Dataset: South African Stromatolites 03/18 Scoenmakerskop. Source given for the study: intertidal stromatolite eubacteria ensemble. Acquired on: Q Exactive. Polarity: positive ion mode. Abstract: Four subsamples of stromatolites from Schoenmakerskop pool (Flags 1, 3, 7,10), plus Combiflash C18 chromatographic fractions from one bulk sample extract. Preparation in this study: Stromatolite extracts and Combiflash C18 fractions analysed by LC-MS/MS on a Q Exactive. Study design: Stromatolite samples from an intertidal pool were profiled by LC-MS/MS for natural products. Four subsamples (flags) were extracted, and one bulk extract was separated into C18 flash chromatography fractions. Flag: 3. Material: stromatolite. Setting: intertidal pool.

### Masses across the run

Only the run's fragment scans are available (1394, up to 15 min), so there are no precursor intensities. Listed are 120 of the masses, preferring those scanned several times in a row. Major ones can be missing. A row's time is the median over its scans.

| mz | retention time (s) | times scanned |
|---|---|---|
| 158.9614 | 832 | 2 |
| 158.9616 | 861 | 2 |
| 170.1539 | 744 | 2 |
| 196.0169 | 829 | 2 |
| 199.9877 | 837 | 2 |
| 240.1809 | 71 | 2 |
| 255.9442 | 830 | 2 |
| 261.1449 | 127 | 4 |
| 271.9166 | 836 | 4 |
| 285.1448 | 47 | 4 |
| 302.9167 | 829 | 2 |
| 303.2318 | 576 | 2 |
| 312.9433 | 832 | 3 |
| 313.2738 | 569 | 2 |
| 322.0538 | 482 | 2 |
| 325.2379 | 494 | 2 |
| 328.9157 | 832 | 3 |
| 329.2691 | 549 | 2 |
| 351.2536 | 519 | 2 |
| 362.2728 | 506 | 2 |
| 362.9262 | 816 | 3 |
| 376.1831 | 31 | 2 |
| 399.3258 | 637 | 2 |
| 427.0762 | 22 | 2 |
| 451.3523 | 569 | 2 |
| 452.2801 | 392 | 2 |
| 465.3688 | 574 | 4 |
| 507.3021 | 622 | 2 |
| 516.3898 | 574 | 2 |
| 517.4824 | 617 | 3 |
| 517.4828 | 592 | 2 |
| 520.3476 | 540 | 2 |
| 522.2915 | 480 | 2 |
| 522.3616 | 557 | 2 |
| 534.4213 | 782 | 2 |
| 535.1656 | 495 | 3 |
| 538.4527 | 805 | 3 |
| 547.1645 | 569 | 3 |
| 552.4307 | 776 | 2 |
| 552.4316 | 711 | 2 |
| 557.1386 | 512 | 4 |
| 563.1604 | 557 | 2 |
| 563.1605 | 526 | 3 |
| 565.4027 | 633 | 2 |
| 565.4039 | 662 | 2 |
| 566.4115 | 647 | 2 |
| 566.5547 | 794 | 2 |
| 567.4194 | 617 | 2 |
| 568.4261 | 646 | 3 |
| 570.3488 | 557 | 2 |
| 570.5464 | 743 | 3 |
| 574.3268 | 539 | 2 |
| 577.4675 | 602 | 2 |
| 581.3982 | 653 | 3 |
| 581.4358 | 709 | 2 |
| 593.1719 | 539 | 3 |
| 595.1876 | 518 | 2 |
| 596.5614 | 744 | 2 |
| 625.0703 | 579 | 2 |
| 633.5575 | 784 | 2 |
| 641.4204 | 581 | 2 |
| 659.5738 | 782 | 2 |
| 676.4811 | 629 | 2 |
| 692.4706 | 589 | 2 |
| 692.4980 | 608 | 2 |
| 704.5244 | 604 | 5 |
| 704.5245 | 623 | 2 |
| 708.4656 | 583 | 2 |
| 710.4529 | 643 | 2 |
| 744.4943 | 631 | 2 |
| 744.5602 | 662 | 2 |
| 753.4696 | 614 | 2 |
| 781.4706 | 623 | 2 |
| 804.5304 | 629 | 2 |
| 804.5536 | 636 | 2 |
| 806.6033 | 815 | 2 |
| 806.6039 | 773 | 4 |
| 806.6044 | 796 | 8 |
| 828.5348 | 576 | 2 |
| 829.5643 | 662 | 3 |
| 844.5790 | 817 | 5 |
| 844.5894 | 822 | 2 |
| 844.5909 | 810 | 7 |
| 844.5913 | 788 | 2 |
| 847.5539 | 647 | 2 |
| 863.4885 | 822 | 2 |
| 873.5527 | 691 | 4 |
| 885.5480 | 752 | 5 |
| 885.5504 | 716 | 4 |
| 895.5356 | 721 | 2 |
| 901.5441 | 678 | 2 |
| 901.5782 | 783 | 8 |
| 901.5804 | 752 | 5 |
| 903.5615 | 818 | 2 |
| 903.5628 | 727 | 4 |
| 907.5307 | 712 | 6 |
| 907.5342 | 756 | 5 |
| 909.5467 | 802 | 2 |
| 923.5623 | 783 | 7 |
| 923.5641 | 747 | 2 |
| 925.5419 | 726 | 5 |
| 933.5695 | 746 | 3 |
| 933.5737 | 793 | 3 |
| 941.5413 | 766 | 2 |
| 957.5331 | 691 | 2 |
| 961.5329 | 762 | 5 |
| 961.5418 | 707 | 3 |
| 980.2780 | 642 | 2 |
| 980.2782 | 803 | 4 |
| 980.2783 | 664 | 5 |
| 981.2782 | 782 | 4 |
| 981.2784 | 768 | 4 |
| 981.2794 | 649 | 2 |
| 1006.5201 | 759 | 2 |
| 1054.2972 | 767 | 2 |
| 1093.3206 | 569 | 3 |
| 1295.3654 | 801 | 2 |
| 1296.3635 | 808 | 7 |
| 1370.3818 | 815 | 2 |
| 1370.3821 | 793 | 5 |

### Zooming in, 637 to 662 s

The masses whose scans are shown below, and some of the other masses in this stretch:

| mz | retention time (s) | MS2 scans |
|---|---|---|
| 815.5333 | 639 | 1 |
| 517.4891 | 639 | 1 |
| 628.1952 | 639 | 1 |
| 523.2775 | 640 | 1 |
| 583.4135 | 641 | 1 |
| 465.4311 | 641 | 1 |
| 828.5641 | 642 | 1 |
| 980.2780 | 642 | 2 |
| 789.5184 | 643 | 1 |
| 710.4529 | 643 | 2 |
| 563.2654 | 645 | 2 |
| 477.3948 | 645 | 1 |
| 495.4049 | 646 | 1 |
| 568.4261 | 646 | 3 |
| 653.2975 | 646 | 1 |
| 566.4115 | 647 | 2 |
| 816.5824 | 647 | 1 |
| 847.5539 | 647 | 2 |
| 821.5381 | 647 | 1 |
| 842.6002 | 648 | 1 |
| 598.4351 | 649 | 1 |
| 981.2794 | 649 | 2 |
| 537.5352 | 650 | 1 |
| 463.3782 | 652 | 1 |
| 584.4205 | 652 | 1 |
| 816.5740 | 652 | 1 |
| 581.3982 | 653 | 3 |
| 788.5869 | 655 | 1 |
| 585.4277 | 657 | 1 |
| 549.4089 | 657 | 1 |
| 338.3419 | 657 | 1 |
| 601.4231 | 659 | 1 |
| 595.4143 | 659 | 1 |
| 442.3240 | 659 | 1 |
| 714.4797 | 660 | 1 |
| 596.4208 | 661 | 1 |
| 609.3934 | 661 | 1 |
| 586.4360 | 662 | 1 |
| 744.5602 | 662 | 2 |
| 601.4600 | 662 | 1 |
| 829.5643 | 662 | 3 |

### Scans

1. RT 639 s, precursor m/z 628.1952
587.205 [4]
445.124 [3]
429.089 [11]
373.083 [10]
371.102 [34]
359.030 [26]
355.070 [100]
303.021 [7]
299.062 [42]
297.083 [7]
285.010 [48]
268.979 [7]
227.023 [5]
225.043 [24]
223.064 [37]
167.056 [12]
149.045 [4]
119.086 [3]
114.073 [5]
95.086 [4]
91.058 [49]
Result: Likely siloxane background ion. Estimated probability 0.95.

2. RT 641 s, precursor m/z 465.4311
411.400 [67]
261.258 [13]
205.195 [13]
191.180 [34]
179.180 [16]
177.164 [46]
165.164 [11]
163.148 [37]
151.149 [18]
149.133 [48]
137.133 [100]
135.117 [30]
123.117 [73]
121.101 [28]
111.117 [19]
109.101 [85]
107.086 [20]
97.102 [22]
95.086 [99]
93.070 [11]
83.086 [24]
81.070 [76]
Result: Best ion formula, uncertain: C30H57O3+. Estimated probability 0.87.
Annotated peaks: 81.070 C6H9+; 83.086 C6H11+; 93.070 C7H9+; 95.086 C7H11+; 97.102 C7H13+; 107.086 C8H11+; 109.101 C8H13+; 111.117 C8H15+; 121.101 C9H13+; 123.117 C9H15+; 135.117 C10H15+; 137.133 C10H17+; 149.133 C11H17+; 151.149 C11H19+; 163.148 C12H19+; 165.164 C12H21+; 177.164 C13H21+; 179.180 C13H23+; 191.180 C14H23+; 205.195 C15H25+; 261.258 C19H33+; 411.400 C30H51+

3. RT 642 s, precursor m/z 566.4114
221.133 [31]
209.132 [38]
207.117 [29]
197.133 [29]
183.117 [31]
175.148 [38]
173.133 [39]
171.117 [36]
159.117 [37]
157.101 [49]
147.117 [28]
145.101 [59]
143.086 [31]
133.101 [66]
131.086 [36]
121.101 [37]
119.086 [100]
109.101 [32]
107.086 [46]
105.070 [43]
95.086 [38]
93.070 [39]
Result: Small ions: 173.133 C13H17+, 171.117 C13H15+, 159.117 C12H15+, 157.101 C12H13+, 147.117 C11H15+, 145.101 C11H13+, 143.086 C11H11+, 133.101 C10H13+, 131.086 C10H11+, 121.101 C9H13+, 119.086 C9H11+, 109.101 C8H13+, 107.086 C8H11+, 105.070 C8H9+, 95.086 C7H11+, 93.070 C7H9+. Candidate ion formulas, none certain: C38H52N3O+, score 0.25.

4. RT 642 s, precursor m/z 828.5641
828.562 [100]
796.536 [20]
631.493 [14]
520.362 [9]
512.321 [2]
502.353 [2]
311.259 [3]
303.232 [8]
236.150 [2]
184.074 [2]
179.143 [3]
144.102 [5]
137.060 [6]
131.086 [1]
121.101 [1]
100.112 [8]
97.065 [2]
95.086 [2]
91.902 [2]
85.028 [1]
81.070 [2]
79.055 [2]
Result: Mass differences fit CH4O to 796.536. Small ions: 144.102 C7H14NO2+, 131.086 C10H11+, 121.101 C9H13+, 100.112 C6H14N+, 97.065 C6H9O+, 95.086 C7H11+, 85.028 C4H5O2+, 81.070 C6H9+, 79.055 C6H7+.

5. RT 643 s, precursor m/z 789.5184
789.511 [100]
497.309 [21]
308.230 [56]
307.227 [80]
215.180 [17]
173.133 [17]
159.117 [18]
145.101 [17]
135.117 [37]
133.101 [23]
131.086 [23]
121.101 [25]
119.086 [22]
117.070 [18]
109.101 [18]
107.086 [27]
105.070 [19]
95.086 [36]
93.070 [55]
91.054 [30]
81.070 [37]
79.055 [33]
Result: Small ions: 173.133 C13H17+, 159.117 C12H15+, 145.101 C11H13+, 135.117 C10H15+, 133.101 C10H13+, 131.086 C10H11+, 121.101 C9H13+, 119.086 C9H11+, 117.070 C9H9+, 109.101 C8H13+, 107.086 C8H11+, 105.070 C8H9+, 95.086 C7H11+, 93.070 C7H9+, 91.054 C7H7+, 81.070 C6H9+, 79.055 C6H7+. Possible markers: 91.054 (benzyl or tropylium).

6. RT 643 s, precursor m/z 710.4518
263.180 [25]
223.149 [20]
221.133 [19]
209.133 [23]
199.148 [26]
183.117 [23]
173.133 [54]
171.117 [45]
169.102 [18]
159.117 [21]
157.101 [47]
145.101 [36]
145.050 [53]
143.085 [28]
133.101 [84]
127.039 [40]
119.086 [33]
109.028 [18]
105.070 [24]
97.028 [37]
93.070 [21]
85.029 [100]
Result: Small ions: 173.133 C13H17+, 171.117 C13H15+, 169.102 C13H13+, 159.117 C12H15+, 157.101 C12H13+, 145.101 C11H13+, 143.085 C11H11+, 133.101 C10H13+, 119.086 C9H11+, 109.028 C6H5O2+, 105.070 C8H9+, 97.028 C5H5O2+, 93.070 C7H9+, 85.029 C4H5O2+. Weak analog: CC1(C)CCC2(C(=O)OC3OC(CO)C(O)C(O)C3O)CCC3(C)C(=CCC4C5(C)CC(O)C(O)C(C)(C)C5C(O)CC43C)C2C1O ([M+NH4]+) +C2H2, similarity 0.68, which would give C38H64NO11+.

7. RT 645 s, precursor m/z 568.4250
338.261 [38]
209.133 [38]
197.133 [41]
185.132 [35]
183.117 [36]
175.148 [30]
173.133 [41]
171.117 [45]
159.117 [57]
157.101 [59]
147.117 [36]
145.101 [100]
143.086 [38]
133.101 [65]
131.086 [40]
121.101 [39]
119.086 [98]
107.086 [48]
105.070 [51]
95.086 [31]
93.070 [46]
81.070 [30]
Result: Best ion formula, uncertain: C40H55O2+. What was isolated is the M+1 isotope of that ion. Estimated probability 0.55.

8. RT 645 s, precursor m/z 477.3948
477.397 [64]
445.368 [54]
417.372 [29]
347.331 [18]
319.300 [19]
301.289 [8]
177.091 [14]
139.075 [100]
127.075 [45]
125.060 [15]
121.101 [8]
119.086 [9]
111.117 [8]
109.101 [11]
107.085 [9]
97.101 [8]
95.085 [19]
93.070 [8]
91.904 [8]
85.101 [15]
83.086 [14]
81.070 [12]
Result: Composition C30H53O4+; not identified further. Estimated probability 0.99.
Annotated peaks: 81.070 C6H9+; 83.086 C6H11+; 85.101 C6H13+; 93.070 C7H9+; 95.085 C7H11+; 97.101 C7H13+; 107.085 C8H11+; 109.101 C8H13+; 111.117 C8H15+; 119.086 C9H11+; 121.101 C9H13+; 125.060 C7H9O2+; 127.075 C7H11O2+; 139.075 C8H11O2+; 177.091 C11H13O2+; 301.289 C22H37+; 319.300 C22H39O+; 347.331 C24H43O+; 417.372 C28H49O2+; 445.368 C29H49O3+; 477.397 C30H53O4+ precursor

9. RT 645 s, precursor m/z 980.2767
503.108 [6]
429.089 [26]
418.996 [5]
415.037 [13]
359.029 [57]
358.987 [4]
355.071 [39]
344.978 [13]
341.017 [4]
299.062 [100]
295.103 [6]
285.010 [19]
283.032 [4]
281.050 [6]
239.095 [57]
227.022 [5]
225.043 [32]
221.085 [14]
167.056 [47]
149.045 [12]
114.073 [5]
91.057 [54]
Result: Likely siloxane background ion. Estimated probability 0.95.

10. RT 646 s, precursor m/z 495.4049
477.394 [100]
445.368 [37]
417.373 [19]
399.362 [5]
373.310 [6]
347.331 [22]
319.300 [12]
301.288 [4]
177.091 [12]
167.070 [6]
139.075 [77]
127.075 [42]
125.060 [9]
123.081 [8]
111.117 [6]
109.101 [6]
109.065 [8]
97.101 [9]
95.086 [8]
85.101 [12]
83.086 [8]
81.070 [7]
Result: Composition C30H55O5+; not identified further. Estimated probability 0.99.
Annotated peaks: 81.070 C6H9+; 83.086 C6H11+; 85.101 C6H13+; 95.086 C7H11+; 97.101 C7H13+; 109.065 C7H9O+; 109.101 C8H13+; 111.117 C8H15+; 123.081 C8H11O+; 125.060 C7H9O2+; 127.075 C7H11O2+; 139.075 C8H11O2+; 167.070 C9H11O3+; 177.091 C11H13O2+; 301.288 C22H37+; 319.300 C22H39O+; 347.331 C24H43O+; 399.362 C28H47O+; 417.373 C28H49O2+; 445.368 C29H49O3+; 477.394 C30H53O4+

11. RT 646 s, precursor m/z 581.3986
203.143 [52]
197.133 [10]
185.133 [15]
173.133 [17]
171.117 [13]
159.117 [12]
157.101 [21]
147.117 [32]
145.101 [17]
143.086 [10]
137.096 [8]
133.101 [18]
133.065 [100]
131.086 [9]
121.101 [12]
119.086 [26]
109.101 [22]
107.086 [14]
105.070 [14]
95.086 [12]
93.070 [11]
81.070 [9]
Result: Composition C40H53O3+; not identified further. Estimated probability 0.96.
Annotated peaks: 81.070 C6H9+; 93.070 C7H9+; 95.086 C7H11+; 105.070 C8H9+; 107.086 C8H11+; 109.101 C8H13+; 119.086 C9H11+; 121.101 C9H13+; 131.086 C10H11+; 133.065 C9H9O+; 133.101 C10H13+; 137.096 C9H13O+; 143.086 C11H11+; 145.101 C11H13+; 147.117 C11H15+; 157.101 C12H13+; 159.117 C12H15+; 171.117 C13H15+; 173.133 C13H17+; 185.133 C14H17+; 197.133 C15H17+; 203.143 C14H19O+

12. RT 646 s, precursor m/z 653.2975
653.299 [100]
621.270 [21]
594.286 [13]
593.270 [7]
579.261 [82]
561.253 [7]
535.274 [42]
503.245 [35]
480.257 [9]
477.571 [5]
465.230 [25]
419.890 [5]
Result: C37H41N4O7+; most likely C37H40N4O7 as [M+H]+. No structure assigned. Estimated probability 0.96. Likely class: Tetrapyrroles and derivatives.
Chance of each structure for C37H40N4O7 [M+H]+: C=Cc1c(C)c2cc3nc(c4c5nc(cc6[nH]c(cc1[nH]2)c(C)c6CC)C(C)=C5C(=O)OC4(OC)C(=O)OC)C(CCC(=O)OC)C3C: 0.16; C=Cc1c2[nH]c(c1C)C=C1N=C(C(=C(O)C(=O)OC)C3=NC(=CC4=NC(=C2)C(C)=C4CC)C(C)=C3C(=O)OC)C(CCC(=O)OC)C1C: 0.16; CCC1=C(C=O)c2cc3[nH]c(cc4nc(c5c6[nH]c(cc1n2)c(C)c6C(=O)C5(OC)C(=O)OC)C(CCC(=O)OC)C4C)c(C)c3CC (in silico): 0.03; not listed: 0.65
Annotated peaks: 535.274 C35H37NO4+•; 579.261 C34H35N4O5+; 621.270 C36H37N4O6+; 653.299 C37H41N4O7+ precursor

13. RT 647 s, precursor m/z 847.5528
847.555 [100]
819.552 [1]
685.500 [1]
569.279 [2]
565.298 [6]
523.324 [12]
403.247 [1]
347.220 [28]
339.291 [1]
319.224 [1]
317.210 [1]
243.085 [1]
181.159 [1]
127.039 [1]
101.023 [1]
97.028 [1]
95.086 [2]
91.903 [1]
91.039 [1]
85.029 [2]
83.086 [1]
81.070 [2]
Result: Small ions: 97.028 C5H5O2+, 95.086 C7H11+, 85.029 C4H5O2+, 81.070 C6H9+.

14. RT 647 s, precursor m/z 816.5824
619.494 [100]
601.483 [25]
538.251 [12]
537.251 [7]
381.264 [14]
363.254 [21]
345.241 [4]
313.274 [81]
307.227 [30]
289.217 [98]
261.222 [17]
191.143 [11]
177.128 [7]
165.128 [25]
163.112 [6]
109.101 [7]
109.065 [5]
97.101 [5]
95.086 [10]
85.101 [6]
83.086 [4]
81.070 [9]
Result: Small ions: 165.128 C11H17O+, 163.112 C11H15O+, 109.101 C8H13+, 95.086 C7H11+, 85.101 C6H13+, 81.070 C6H9+.

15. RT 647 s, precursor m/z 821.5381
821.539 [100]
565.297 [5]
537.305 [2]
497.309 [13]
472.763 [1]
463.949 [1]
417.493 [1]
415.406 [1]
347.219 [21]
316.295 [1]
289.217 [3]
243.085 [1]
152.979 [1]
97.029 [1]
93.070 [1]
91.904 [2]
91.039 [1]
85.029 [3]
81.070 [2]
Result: Small ions: 97.029 C5H5O2+, 91.039 C3H7O3+, 85.029 C4H5O2+, 81.070 C6H9+.

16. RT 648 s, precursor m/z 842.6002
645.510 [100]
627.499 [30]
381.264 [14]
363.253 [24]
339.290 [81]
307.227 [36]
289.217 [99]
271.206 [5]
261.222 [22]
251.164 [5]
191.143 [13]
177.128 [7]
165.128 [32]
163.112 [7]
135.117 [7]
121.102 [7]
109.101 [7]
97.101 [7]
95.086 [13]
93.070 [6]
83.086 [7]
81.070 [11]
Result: Small ions: 165.128 C11H17O+, 163.112 C11H15O+, 135.117 C10H15+, 121.102 C9H13+, 109.101 C8H13+, 97.101 C7H13+, 95.086 C7H11+, 93.070 C7H9+, 83.086 C6H11+, 81.070 C6H9+.

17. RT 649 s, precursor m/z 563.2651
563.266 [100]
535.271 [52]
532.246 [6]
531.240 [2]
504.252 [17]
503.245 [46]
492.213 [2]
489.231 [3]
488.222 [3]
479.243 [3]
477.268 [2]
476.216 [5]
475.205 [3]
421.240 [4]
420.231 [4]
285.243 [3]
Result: Best ion formula, uncertain: C34H35N4O4+. Estimated probability 0.82.
Chance of each structure for C34H34N4O4 [M+H]+: C=CC1=C(C)c2cc3[nH]c(cc4nc(cc5[nH]c(cc1n2)c(C)c5CCC(=O)O)C(CCOC=O)=C4C)c(C)c3C=C: 0.10; not listed: 0.90
Annotated peaks: 421.240 C28H29N4+; 479.243 C30H31N4O2+; 488.222 C33H30NO3+; 503.245 C32H31N4O2+; 532.246 C33H32N4O3+•; 535.271 C33H35N4O3+; 563.266 C34H35N4O4+ precursor

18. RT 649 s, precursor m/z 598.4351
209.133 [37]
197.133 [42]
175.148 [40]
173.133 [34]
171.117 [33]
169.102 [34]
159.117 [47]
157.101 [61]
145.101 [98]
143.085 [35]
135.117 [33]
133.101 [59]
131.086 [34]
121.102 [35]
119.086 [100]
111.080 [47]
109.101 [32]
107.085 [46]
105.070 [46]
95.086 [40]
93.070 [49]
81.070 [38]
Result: Small ions: 171.117 C13H15+, 169.102 C13H13+, 159.117 C12H15+, 157.101 C12H13+, 145.101 C11H13+, 143.085 C11H11+, 135.117 C10H15+, 133.101 C10H13+, 131.086 C10H11+, 121.102 C9H13+, 119.086 C9H11+, 109.101 C8H13+, 107.085 C8H11+, 105.070 C8H9+, 95.086 C7H11+, 93.070 C7H9+, 81.070 C6H9+. Candidate ion formulas, none certain: C30H64NO8S+, score 0.09.

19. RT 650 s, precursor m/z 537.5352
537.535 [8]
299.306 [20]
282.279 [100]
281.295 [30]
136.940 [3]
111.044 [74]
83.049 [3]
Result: C34H69N2O2+; most likely C34H68N2O2 as [M+H]+. No structure assigned. Estimated probability 0.70. Likely class: Fatty Acyls.
Chance of each structure for C34H68N2O2 [M+H]+: N-[2-(hexadecanoylamino)ethyl]hexadecanamide, CCCCCCCCCCCCCCCC(=O)NCCNC(=O)CCCCCCCCCCCCCCC: 0.20; 2-hexyl-N-[2-(2-hexyldecanoylamino)ethyl]decanamide, CCCCCCCCC(CCCCCC)C(=O)NCCNC(=O)C(CCCCCC)CCCCCCCC: 0.03; not listed: 0.77
Annotated peaks: 111.044 C6H7O2+; 281.295 C18H37N2+; 282.279 C18H36NO+; 299.306 C18H39N2O+; 537.535 C34H69N2O2+ precursor

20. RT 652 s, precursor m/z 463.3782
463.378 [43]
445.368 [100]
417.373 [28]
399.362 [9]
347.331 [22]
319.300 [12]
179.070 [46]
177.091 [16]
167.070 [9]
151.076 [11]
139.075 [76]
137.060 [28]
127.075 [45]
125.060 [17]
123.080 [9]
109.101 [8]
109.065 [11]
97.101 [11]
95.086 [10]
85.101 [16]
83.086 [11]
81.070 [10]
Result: C29H51O4+; most likely C29H50O4 as [M+H]+. No structure assigned. Estimated probability 0.87.
Chance of each structure for C29H50O4 [M+H]+: Alpha-Tocospiro A, CC(=O)C1(O)C(C)=C(C)C(=O)C12CCC(C)(CCCC(C)CCCC(C)CCCC(C)C)O2: 0.15; CC(=O)C12OC(C)(CCCC(C)CCCC(C)CCCC(C)C)CCC1(O)C(=O)C(C)=C2C: 0.09; CC1=C(CCC(C)(O)CCCC(C)CCCC(C)CCCC(C)C)C(=O)C2(C)OC2(C)C1=O: 0.05; CC1=C(C)C(=O)C2(C)OC(C)(CCCC(C)CCCC(C)CCCC(C)C)CCC2(O)C1=O: 0.04; CC1=C(C)C(=O)C2(CCC(C)(O)CCCC(C)CCCC(C)CCCC(C)C)OC2(C)C1=O: 0.04; not listed: 0.63
Annotated peaks: 81.070 C6H9+; 83.086 C6H11+; 85.101 C6H13+; 95.086 C7H11+; 97.101 C7H13+; 109.065 C7H9O+; 109.101 C8H13+; 123.080 C8H11O+; 125.060 C7H9O2+; 127.075 C7H11O2+; 137.060 C8H9O2+; 139.075 C8H11O2+; 151.076 C9H11O2+; 167.070 C9H11O3+; 177.091 C11H13O2+; 179.070 C10H11O3+; 319.300 C22H39O+; 347.331 C24H43O+; 399.362 C28H47O+; 417.373 C28H49O2+; 445.368 C29H49O3+; 463.378 C29H51O4+ precursor

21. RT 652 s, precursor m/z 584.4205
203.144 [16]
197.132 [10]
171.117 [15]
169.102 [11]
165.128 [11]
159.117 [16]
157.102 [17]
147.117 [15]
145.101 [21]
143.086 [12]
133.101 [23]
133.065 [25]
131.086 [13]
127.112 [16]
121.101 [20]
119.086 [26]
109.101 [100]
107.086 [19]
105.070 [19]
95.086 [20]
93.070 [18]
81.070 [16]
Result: Small ions: 171.117 C13H15+, 169.102 C13H13+, 165.128 C11H17O+, 159.117 C12H15+, 157.102 C12H13+, 147.117 C11H15+, 145.101 C11H13+, 143.086 C11H11+, 133.101 C10H13+, 131.086 C10H11+, 127.112 C8H15O+, 121.101 C9H13+, 119.086 C9H11+, 109.101 C8H13+, 107.086 C8H11+, 105.070 C8H9+, 95.086 C7H11+, 93.070 C7H9+, 81.070 C6H9+.

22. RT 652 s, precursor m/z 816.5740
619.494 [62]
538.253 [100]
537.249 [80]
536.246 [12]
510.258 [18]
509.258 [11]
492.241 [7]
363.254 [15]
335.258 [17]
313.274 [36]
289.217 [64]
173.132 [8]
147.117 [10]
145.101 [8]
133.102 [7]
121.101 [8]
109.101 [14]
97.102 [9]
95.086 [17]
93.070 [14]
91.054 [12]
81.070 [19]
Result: Best ion formula, uncertain: C44H83NO10P+. Estimated probability 0.59.
Annotated peaks: 81.070 C6H9+; 91.054 C7H7+; 93.070 C7H9+; 95.086 C7H11+; 97.102 C7H13+; 109.101 C8H13+; 121.101 C9H13+; 133.102 C10H13+; 145.101 C11H13+; 147.117 C11H15+; 173.132 C13H17+; 289.217 C19H29O2+; 313.274 C19H37O3+; 335.258 C21H35O3+; 363.254 C22H35O4+; 619.494 C38H67O6+

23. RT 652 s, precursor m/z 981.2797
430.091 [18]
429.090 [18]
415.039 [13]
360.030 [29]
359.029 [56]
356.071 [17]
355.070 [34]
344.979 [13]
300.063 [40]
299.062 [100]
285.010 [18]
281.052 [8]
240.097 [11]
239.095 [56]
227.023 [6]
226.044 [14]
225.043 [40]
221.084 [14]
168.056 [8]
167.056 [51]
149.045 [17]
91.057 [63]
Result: Likely siloxane background ion. Estimated probability 0.95.

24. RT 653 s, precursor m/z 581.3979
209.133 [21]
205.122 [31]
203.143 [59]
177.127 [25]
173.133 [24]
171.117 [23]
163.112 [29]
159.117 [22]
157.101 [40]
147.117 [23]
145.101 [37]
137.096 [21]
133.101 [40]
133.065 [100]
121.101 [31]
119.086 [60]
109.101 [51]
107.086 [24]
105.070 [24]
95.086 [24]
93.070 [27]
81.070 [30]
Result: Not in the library, but it fragments like Canthaxanthin (Euglenanone) (CC(C=CC=C(C)C=CC1=C(C)C(=O)CCC1(C)C)=CC=CC=C(C)C=CC=C(C)C=CC1=C(C)C(=O)CCC1(C)C) offset by +15.9949 = +O. 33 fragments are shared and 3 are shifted. So [M+H]+ of C40H52O3. The scaffold is a hypothesis.
Annotated peaks: 81.070 C6H9+; 93.070 C7H9+; 95.086 C7H11+; 105.070 C8H9+; 107.086 C8H11+; 109.101 C8H13+; 119.086 C9H11+; 121.101 C9H13+; 133.065 C9H9O+; 133.101 C10H13+; 137.096 C9H13O+; 145.101 C11H13+; 147.117 C11H15+; 157.101 C12H13+; 159.117 C12H15+; 163.112 C11H15O+; 171.117 C13H15+; 173.133 C13H17+; 203.143 C14H19O+; 209.133 C16H17+

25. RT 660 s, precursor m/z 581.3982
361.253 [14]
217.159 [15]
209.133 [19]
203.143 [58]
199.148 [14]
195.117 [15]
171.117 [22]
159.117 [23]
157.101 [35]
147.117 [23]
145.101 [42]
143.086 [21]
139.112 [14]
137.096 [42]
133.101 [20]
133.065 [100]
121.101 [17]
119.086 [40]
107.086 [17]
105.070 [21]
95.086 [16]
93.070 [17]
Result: C40H53O3+; most likely C40H52O3 as [M+H]+. No structure assigned. Estimated probability 0.94.
Chance of each structure for C40H52O3 [M+H]+: Phoenicoxanthin, CC(C=CC=C(C)C=CC1=C(C)C(=O)CCC1(C)C)=CC=CC=C(C)C=CC=C(C)C=CC1=C(C)C(=O)C(O)CC1(C)C: 0.15; not listed: 0.85
Annotated peaks: 93.070 C7H9+; 95.086 C7H11+; 105.070 C8H9+; 107.086 C8H11+; 119.086 C9H11+; 121.101 C9H13+; 133.065 C9H9O+; 133.101 C10H13+; 137.096 C9H13O+; 139.112 C9H15O+; 143.086 C11H11+; 145.101 C11H13+; 147.117 C11H15+; 157.101 C12H13+; 159.117 C12H15+; 171.117 C13H15+; 195.117 C15H15+; 199.148 C15H19+; 203.143 C14H19O+; 209.133 C16H17+; 217.159 C15H21O+; 361.253 C26H33O+

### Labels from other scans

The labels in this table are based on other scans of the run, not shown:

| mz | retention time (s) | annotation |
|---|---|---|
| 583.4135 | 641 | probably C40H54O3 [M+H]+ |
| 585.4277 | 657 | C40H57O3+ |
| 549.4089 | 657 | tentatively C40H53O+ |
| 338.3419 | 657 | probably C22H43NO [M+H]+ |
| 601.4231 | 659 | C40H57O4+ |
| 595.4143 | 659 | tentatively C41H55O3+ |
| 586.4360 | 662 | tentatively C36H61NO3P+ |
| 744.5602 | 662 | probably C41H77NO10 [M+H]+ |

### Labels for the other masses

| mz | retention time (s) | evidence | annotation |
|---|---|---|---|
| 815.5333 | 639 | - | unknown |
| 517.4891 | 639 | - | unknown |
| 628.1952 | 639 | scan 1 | probably a siloxane background ion |
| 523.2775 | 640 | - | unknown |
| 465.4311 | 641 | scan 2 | tentatively C30H57O3+ |
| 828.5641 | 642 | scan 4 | unknown |
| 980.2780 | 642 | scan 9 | probably a siloxane background ion |
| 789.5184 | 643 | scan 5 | unknown |
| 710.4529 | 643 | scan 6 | unknown |
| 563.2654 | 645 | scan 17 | tentatively C34H35N4O4+ |
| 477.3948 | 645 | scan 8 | C30H53O4+ |
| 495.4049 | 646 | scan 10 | C30H55O5+ |
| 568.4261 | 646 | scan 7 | perhaps an isotope peak of C40H55O2+ |
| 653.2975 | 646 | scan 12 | probably C37H40N4O7 [M+H]+ |
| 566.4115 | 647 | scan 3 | unknown |
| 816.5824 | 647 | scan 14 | unknown |
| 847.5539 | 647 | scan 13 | unknown |
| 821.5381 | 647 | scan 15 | unknown |
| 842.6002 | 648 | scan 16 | unknown |
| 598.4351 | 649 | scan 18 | unknown |
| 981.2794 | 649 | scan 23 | probably a siloxane background ion |
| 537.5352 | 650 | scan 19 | probably C34H68N2O2 [M+H]+ |
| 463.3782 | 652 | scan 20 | probably C29H50O4 [M+H]+ |
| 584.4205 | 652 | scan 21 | unknown |
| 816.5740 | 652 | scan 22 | tentatively C44H83NO10P+ |
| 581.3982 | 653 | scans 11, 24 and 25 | probably C40H52O3 [M+H]+ |
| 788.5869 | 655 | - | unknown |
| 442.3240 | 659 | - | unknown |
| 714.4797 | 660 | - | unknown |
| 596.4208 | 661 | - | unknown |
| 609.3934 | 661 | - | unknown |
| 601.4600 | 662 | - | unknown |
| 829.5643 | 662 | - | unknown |